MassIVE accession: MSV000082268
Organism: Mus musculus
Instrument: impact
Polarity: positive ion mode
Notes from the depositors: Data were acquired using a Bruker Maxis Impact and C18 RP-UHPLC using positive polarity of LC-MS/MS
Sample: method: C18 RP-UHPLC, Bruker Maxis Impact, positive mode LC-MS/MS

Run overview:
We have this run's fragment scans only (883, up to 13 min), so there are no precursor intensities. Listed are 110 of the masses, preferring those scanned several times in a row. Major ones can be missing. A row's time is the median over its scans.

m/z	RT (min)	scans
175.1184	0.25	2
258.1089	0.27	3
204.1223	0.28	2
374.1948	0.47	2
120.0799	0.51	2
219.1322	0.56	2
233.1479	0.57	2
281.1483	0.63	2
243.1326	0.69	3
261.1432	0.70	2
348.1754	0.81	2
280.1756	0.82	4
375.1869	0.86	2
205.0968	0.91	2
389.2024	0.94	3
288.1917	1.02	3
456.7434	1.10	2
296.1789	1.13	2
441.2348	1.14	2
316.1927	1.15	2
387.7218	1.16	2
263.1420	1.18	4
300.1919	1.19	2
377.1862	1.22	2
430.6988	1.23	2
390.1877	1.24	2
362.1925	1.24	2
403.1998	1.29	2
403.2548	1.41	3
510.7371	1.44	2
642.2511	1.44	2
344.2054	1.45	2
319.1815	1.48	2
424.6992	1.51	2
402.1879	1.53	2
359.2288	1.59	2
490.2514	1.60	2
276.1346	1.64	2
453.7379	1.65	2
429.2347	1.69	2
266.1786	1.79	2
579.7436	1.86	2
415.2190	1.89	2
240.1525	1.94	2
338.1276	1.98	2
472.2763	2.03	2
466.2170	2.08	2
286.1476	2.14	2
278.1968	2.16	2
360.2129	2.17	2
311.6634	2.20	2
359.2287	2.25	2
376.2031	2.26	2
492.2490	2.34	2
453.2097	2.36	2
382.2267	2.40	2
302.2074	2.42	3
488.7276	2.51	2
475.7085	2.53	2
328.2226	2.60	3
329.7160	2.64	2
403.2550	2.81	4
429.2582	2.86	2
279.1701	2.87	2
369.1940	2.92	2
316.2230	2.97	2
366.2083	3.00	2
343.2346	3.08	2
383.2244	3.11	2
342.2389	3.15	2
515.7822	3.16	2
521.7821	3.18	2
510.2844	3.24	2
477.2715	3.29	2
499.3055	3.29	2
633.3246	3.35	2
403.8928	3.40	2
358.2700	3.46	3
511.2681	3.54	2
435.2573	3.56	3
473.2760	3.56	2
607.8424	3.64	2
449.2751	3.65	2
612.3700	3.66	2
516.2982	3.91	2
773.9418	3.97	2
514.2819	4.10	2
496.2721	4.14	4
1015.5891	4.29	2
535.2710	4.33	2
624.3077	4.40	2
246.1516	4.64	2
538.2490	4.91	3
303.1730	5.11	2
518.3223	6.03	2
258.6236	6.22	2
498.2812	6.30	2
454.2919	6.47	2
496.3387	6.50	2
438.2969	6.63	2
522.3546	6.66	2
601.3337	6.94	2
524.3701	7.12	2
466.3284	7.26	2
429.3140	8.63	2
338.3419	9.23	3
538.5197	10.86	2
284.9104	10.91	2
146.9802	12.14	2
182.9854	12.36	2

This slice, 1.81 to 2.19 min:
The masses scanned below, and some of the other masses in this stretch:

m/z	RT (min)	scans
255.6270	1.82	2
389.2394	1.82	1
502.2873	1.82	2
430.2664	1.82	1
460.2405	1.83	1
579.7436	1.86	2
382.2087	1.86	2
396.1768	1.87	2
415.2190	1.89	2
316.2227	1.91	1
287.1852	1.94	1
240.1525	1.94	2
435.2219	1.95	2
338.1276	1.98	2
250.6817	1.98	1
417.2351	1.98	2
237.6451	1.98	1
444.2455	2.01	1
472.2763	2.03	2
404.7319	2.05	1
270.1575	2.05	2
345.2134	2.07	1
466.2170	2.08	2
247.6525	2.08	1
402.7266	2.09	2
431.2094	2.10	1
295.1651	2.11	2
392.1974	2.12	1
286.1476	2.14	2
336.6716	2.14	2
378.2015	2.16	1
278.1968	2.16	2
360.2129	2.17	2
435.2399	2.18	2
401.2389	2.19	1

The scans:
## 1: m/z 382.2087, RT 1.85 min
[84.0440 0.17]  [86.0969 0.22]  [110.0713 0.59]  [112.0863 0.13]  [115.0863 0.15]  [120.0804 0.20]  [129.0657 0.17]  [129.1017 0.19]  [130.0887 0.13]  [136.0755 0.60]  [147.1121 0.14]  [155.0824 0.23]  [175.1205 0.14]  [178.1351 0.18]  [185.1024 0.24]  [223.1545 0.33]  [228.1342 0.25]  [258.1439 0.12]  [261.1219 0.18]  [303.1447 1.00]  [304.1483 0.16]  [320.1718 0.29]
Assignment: Fragments with one fitting formula: 147.1121 C6H15N2O2+, 136.0755 C8H10NO+, 129.0657 C5H9N2O2+, 115.0863 C5H11N2O+, 112.0863 C5H10N3+, 86.0969 C5H12N+, 84.0440 C4H6NO+.

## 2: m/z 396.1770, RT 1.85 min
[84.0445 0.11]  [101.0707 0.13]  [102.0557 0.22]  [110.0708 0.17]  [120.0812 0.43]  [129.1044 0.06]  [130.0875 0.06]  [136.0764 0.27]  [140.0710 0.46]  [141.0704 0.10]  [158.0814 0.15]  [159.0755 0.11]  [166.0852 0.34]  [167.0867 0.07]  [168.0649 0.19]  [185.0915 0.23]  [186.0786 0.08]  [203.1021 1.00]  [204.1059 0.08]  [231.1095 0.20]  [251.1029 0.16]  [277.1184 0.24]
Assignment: Ion C18H26N3O7+, likely [M+H]+ of C18H25N3O7; structure open. Estimated probability 0.78.
Peak formulas, by exact mass: m/z 84.0445 C4H6NO+ | m/z 101.0707 C4H9N2O+ | m/z 102.0557 C4H8NO2+ | m/z 110.0708 C5H8N3+ | m/z 136.0764 C8H10NO+ | m/z 140.0710 C7H10NO2+ | m/z 141.0704 C11H9+ | m/z 158.0814 C7H12NO3+ | m/z 159.0755 C6H11N2O3+ | m/z 166.0852 C9H12NO2+ | m/z 168.0649 C8H10NO3+ | m/z 185.0915 C8H13N2O3+ | m/z 203.1021 C8H15N2O4+ | m/z 251.1029 C12H15N2O4+ | m/z 277.1184 C14H17N2O4+

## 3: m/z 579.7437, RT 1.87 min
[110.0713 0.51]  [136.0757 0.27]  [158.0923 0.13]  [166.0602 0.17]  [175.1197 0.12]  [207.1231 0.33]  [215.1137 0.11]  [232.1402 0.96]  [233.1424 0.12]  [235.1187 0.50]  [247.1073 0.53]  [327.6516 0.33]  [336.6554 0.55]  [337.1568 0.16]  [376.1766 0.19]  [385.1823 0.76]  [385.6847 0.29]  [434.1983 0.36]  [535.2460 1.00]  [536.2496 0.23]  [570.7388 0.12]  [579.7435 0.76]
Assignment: Fragments with one fitting formula: 158.0923 C6H12N3O2+, 136.0757 C8H10NO+.

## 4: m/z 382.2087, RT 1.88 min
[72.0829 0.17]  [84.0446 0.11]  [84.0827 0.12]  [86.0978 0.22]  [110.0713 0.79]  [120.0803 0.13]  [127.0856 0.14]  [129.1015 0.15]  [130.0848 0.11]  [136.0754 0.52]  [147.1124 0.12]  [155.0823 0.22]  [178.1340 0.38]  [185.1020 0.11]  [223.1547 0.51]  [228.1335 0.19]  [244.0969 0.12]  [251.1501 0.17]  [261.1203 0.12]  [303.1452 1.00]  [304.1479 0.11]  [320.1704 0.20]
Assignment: Fragments with one fitting formula: 147.1124 C6H15N2O2+, 84.0446 C4H6NO+.

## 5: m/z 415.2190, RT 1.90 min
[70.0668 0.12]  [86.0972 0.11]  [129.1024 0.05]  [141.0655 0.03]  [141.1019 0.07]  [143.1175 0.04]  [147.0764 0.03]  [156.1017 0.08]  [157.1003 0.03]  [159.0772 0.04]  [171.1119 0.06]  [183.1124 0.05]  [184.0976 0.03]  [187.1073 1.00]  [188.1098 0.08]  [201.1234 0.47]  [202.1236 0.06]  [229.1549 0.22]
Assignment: Ion C18H31N4O7+, likely [M+H]+ of C18H30N4O7; structure open. Estimated probability 0.97. Likely class: Polypeptides.
Peak formulas, by exact mass: m/z 86.0972 C5H12N+ | m/z 141.1019 C7H13N2O+ | m/z 143.1175 C7H15N2O+ | m/z 156.1017 C8H14NO2+ | m/z 159.0772 C6H11N2O3+ | m/z 171.1119 C8H15N2O2+ | m/z 183.1124 C9H15N2O2+ | m/z 187.1073 C8H15N2O3+ | m/z 201.1234 C9H17N2O3+ | m/z 229.1549 C11H21N2O3+
Structure candidates for C18H30N4O7 [M+H]+, most likely first: CCC(C)C(NC(=O)C(N)CC(=O)O)C(=O)N1CCCC1C(=O)NC(C)C(=O)O (in silico): 0.08 | CC(C)CC(NC(=O)C(N)CC(=O)O)C(=O)N1CCCC1C(=O)NC(C)C(=O)O (in silico): 0.04 | something else: 0.88

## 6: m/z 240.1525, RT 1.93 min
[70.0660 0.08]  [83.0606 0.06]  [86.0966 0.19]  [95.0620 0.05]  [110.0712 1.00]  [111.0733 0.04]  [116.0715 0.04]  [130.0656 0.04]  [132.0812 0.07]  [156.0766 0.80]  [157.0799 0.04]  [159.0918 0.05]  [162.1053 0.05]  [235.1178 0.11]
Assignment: Fragments with one fitting formula: 110.0712 C5H8N3+, 86.0966 C5H12N+, 83.0606 C4H7N2+.

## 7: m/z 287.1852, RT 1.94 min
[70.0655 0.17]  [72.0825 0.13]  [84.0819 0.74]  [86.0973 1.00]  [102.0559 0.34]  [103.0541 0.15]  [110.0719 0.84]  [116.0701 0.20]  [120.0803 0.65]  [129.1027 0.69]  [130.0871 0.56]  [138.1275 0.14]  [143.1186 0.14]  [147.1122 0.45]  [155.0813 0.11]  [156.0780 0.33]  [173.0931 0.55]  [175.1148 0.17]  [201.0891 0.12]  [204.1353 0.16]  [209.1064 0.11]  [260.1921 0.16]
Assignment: Fragments with one fitting formula: 143.1186 C7H15N2O+, 138.1275 C9H16N+, 70.0655 C4H8N+.

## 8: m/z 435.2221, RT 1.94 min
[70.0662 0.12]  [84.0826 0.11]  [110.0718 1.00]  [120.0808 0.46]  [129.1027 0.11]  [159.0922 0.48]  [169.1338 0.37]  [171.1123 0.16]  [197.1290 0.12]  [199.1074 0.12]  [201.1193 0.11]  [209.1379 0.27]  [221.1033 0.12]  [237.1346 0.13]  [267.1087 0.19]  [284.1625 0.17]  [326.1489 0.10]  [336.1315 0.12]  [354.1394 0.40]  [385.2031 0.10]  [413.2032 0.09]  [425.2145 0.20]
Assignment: Ion C21H31N4O6+, likely [M+H]+ of C21H30N4O6; structure open. A better scan would help confirm this. Estimated probability 0.86.
Peak formulas, by exact mass: m/z 110.0718 C5H8N3+ | m/z 159.0922 C10H11N2+ | m/z 169.1338 C9H17N2O+ | m/z 171.1123 C8H15N2O2+ | m/z 197.1290 C10H17N2O2+ | m/z 199.1074 C9H15N2O3+ | m/z 209.1379 C9H21O5+ | m/z 221.1033 C10H13N4O2+ | m/z 237.1346 C11H17N4O2+ | m/z 267.1087 C11H15N4O4+ | m/z 326.1489 C18H20N3O3+ | m/z 336.1315 C16H20N2O6+•
Structure candidates for C21H30N4O6 [M+H]+, most likely first: CC(NC(=O)C1CCCN1C(=O)C(NC(=O)C(N)Cc1ccccc1)C(C)O)C(=O)O (in silico): 0.17 | something else: 0.83

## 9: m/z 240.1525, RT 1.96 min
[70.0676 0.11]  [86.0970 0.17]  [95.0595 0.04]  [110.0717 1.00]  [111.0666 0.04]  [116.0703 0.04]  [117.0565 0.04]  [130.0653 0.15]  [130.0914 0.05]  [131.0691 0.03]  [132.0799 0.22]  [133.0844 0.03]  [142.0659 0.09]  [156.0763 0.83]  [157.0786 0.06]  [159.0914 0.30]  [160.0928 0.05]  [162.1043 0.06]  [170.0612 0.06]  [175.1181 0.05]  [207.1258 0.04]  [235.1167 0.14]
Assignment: Fragments with one fitting formula: 86.0970 C5H12N+.

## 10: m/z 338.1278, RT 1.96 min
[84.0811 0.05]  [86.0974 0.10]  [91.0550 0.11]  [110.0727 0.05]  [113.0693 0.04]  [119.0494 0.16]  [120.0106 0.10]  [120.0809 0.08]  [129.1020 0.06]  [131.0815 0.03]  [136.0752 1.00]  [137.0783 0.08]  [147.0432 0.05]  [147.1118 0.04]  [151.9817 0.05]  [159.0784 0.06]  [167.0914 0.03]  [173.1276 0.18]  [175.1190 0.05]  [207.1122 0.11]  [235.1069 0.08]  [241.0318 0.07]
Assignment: No annotation.

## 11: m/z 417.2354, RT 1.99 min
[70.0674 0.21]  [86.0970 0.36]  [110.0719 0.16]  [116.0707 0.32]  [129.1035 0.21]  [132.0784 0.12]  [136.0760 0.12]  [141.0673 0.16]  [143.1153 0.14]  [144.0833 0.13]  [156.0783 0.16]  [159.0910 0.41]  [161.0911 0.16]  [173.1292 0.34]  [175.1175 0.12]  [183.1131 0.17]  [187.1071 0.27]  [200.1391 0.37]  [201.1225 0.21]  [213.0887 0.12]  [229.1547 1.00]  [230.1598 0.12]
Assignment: Fragments with one fitting formula: 161.0911 C6H13N2O3+, 159.0910 C10H11N2+, 136.0760 C8H10NO+, 116.0707 C5H10NO2+, 86.0970 C5H12N+.

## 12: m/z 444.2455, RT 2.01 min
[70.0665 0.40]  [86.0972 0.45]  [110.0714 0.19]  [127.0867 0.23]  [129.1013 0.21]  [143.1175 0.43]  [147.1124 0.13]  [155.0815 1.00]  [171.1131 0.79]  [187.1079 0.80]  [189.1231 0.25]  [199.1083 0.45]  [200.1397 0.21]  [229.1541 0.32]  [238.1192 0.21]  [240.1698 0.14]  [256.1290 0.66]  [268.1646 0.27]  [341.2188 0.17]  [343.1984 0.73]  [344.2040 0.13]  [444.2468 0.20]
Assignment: Fragments with one fitting formula: 155.0815 C7H11N2O2+, 147.1124 C6H15N2O2+, 127.0867 C6H11N2O+.

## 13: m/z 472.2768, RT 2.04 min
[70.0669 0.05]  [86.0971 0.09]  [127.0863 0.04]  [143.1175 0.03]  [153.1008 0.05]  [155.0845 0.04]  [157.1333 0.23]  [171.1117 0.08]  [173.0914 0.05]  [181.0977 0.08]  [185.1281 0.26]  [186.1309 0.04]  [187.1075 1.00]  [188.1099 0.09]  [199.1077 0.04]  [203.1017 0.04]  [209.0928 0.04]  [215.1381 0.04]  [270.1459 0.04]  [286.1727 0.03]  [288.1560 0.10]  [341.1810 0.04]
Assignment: Ion C21H38N5O7+, likely [M+H]+ of C21H37N5O7; structure open. Estimated probability 0.93.
Peak formulas, by exact mass: m/z 86.0971 C5H12N+ | m/z 155.0845 C12H11+ | m/z 157.1333 C8H17N2O+ | m/z 171.1117 C8H15N2O2+ | m/z 173.0914 C7H13N2O3+ | m/z 181.0977 C9H13N2O2+ | m/z 185.1281 C9H17N2O2+ | m/z 187.1075 C8H15N2O3+ | m/z 203.1017 C8H15N2O4+ | m/z 209.0928 C10H13N2O3+ | m/z 215.1381 C10H19N2O3+ | m/z 288.1560 C12H22N3O5+ | m/z 341.1810 C15H25N4O5+
Structure candidates for C21H37N5O7 [M+H]+, most likely first: CC(C)CC(N)C(=O)NC(C)C(=O)NC(C(=O)N1CCCC1C(=O)NC(C)C(=O)O)C(C)O (in silico): 0.08 | CCC(C)C(N)C(=O)NC(C)C(=O)NC(C(=O)N1CCCC1C(=O)NC(C)C(=O)O)C(C)O (in silico): 0.03 | something else: 0.89

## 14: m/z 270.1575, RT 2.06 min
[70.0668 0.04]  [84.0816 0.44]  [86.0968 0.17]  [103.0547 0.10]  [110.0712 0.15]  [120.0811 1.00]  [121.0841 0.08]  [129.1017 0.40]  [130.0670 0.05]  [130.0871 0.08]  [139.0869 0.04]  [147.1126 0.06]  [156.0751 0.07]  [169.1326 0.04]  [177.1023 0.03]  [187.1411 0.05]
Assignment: Fragments with one fitting formula: 147.1126 C6H15N2O2+, 110.0712 C5H8N3+, 103.0547 C8H7+, 86.0968 C5H12N+.

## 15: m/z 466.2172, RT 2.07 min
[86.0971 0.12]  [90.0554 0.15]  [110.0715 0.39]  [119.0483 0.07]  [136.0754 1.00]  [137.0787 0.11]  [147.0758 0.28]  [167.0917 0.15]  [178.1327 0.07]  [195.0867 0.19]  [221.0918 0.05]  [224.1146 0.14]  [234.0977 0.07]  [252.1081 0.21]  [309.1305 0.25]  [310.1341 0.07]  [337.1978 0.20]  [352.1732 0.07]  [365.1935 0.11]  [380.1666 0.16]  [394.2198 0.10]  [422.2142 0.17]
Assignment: Fragments with one fitting formula: 147.0758 C5H11N2O3+, 90.0554 C3H8NO2+, 86.0971 C5H12N+.

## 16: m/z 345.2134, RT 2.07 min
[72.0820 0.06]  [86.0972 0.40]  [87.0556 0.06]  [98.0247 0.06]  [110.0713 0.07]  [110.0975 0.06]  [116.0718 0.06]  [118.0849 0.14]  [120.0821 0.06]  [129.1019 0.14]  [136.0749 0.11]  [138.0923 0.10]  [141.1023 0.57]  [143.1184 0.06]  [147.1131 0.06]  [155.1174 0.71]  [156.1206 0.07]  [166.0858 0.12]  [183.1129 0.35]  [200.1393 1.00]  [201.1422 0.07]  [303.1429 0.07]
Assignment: Ion C15H29N4O5+, likely [M+H]+ of C15H28N4O5; structure open. Estimated probability 0.99.
Peak formulas, by exact mass: m/z 86.0972 C5H12N+ | m/z 87.0556 C3H7N2O+ | m/z 110.0713 C5H8N3+ | m/z 136.0749 C8H10NO+ | m/z 141.1023 C7H13N2O+ | m/z 143.1184 C7H15N2O+ | m/z 147.1131 C6H15N2O2+ | m/z 155.1174 C8H15N2O+ | m/z 166.0858 C9H12NO2+ | m/z 183.1129 C9H15N2O2+ | m/z 200.1393 C9H18N3O2+
Structure candidates for C15H28N4O5 [M+H]+, most likely first: Asn-Leu-Val, CC(C)CC(NC(=O)C(N)CC(N)=O)C(=O)NC(C(=O)O)C(C)C: 0.15 | Asn-Ile-Val, CCC(C)C(NC(=O)C(N)CC(N)=O)C(=O)NC(C(=O)O)C(C)C: 0.11 | something else: 0.74

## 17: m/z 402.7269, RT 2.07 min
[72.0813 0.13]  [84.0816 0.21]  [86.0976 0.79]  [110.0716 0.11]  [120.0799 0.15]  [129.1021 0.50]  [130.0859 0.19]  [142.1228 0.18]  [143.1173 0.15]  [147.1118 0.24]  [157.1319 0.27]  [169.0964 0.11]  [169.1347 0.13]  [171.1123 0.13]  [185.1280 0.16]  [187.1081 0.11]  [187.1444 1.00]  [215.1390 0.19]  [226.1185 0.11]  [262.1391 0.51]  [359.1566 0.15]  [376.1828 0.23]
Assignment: Fragments with one fitting formula: 147.1118 C6H15N2O2+, 142.1228 C8H16NO+, 72.0813 C4H10N+.

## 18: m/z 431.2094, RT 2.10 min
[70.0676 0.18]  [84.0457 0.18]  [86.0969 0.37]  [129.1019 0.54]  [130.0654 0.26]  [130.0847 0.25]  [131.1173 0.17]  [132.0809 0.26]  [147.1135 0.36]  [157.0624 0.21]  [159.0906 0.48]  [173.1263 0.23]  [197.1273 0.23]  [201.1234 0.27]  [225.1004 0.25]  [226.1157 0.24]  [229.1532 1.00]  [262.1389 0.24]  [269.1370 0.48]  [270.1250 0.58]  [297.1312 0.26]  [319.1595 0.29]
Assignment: Fragments with one fitting formula: 132.0809 C9H10N+, 130.0654 C9H8N+, 86.0969 C5H12N+.

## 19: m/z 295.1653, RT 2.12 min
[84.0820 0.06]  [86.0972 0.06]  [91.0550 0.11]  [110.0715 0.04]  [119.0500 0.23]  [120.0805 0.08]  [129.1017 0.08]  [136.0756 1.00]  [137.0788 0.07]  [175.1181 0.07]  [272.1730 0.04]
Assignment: [M+H]+ of C15H22N2O4: H-Tyr-Leu-OH, CC(C)CC(NC(=O)C(N)Cc1ccc(O)cc1)C(=O)O, or an isomer much like it. Estimated probability 0.91. Likely class: Carboxylic acids and derivatives.
Peak formulas, by exact mass: m/z 86.0972 C5H12N+ | m/z 91.0550 C7H7+ | m/z 119.0500 C8H7O+ | m/z 136.0756 C8H10NO+
Structure candidates for C15H22N2O4 [M+H]+, most likely first: H-Tyr-Leu-OH, CC(C)CC(NC(=O)C(N)Cc1ccc(O)cc1)C(=O)O: 0.39 | H-Tyr-Ile-OH, CCC(C)C(NC(=O)C(N)Cc1ccc(O)cc1)C(=O)O: 0.09 | something else: 0.52

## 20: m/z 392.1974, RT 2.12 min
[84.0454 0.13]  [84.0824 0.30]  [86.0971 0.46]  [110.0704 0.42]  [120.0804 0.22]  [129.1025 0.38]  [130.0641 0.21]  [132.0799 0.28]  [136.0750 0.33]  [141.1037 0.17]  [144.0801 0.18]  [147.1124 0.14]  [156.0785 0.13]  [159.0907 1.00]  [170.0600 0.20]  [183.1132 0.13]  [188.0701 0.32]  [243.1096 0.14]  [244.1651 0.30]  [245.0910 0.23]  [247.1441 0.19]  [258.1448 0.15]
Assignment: Fragments with one fitting formula: 159.0907 C10H11N2+, 147.1124 C6H15N2O2+, 144.0801 C10H10N+, 132.0799 C9H10N+, 110.0704 C5H8N3+, 86.0971 C5H12N+.

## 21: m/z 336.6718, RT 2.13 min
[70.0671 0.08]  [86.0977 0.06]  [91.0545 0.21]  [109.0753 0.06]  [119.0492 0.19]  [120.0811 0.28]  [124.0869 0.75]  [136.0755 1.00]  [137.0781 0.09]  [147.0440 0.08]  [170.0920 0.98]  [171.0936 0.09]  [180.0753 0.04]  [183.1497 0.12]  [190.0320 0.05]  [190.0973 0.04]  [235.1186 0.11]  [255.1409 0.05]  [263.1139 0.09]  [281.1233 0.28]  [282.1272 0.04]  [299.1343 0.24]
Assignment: Fragments with one fitting formula: 136.0755 C8H10NO+, 109.0753 C6H9N2+, 91.0545 C7H7+.

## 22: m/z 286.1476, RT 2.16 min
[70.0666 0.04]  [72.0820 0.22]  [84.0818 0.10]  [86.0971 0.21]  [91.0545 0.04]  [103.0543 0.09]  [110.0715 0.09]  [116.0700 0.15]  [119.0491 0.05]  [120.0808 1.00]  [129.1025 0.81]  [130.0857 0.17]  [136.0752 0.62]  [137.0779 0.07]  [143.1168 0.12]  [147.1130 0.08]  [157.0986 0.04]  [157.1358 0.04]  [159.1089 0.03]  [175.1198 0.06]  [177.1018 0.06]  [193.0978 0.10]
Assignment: Fragments with one fitting formula: 116.0700 C5H10NO2+, 86.0971 C5H12N+.

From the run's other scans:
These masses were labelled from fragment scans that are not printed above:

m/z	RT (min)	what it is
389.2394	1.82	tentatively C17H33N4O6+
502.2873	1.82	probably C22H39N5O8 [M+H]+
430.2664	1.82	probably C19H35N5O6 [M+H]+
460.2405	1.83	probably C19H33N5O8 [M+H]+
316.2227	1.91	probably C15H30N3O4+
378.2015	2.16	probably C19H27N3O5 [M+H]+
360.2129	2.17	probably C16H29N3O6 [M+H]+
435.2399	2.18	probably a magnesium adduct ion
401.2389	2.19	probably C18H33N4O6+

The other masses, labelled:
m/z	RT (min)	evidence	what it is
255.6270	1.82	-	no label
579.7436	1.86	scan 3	no label
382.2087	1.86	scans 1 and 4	no label
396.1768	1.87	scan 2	probably C18H25N3O7 [M+H]+
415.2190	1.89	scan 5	probably C18H30N4O7 [M+H]+
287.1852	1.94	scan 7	no label
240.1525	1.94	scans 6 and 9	no label
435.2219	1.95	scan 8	probably C21H30N4O6 [M+H]+
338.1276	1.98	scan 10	no label
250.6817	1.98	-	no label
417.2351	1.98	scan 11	no label
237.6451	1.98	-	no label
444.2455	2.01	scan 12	no label
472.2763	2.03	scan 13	probably C21H37N5O7 [M+H]+
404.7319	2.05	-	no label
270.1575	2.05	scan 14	no label
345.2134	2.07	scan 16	probably C15H28N4O5 [M+H]+
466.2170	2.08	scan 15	no label
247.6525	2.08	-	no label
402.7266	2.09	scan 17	no label
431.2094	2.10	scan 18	no label
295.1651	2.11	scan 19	H-Tyr-Leu-OH or an isomer, C15H22N2O4 [M+H]+
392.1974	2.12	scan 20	no label
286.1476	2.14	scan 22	no label
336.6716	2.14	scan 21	no label
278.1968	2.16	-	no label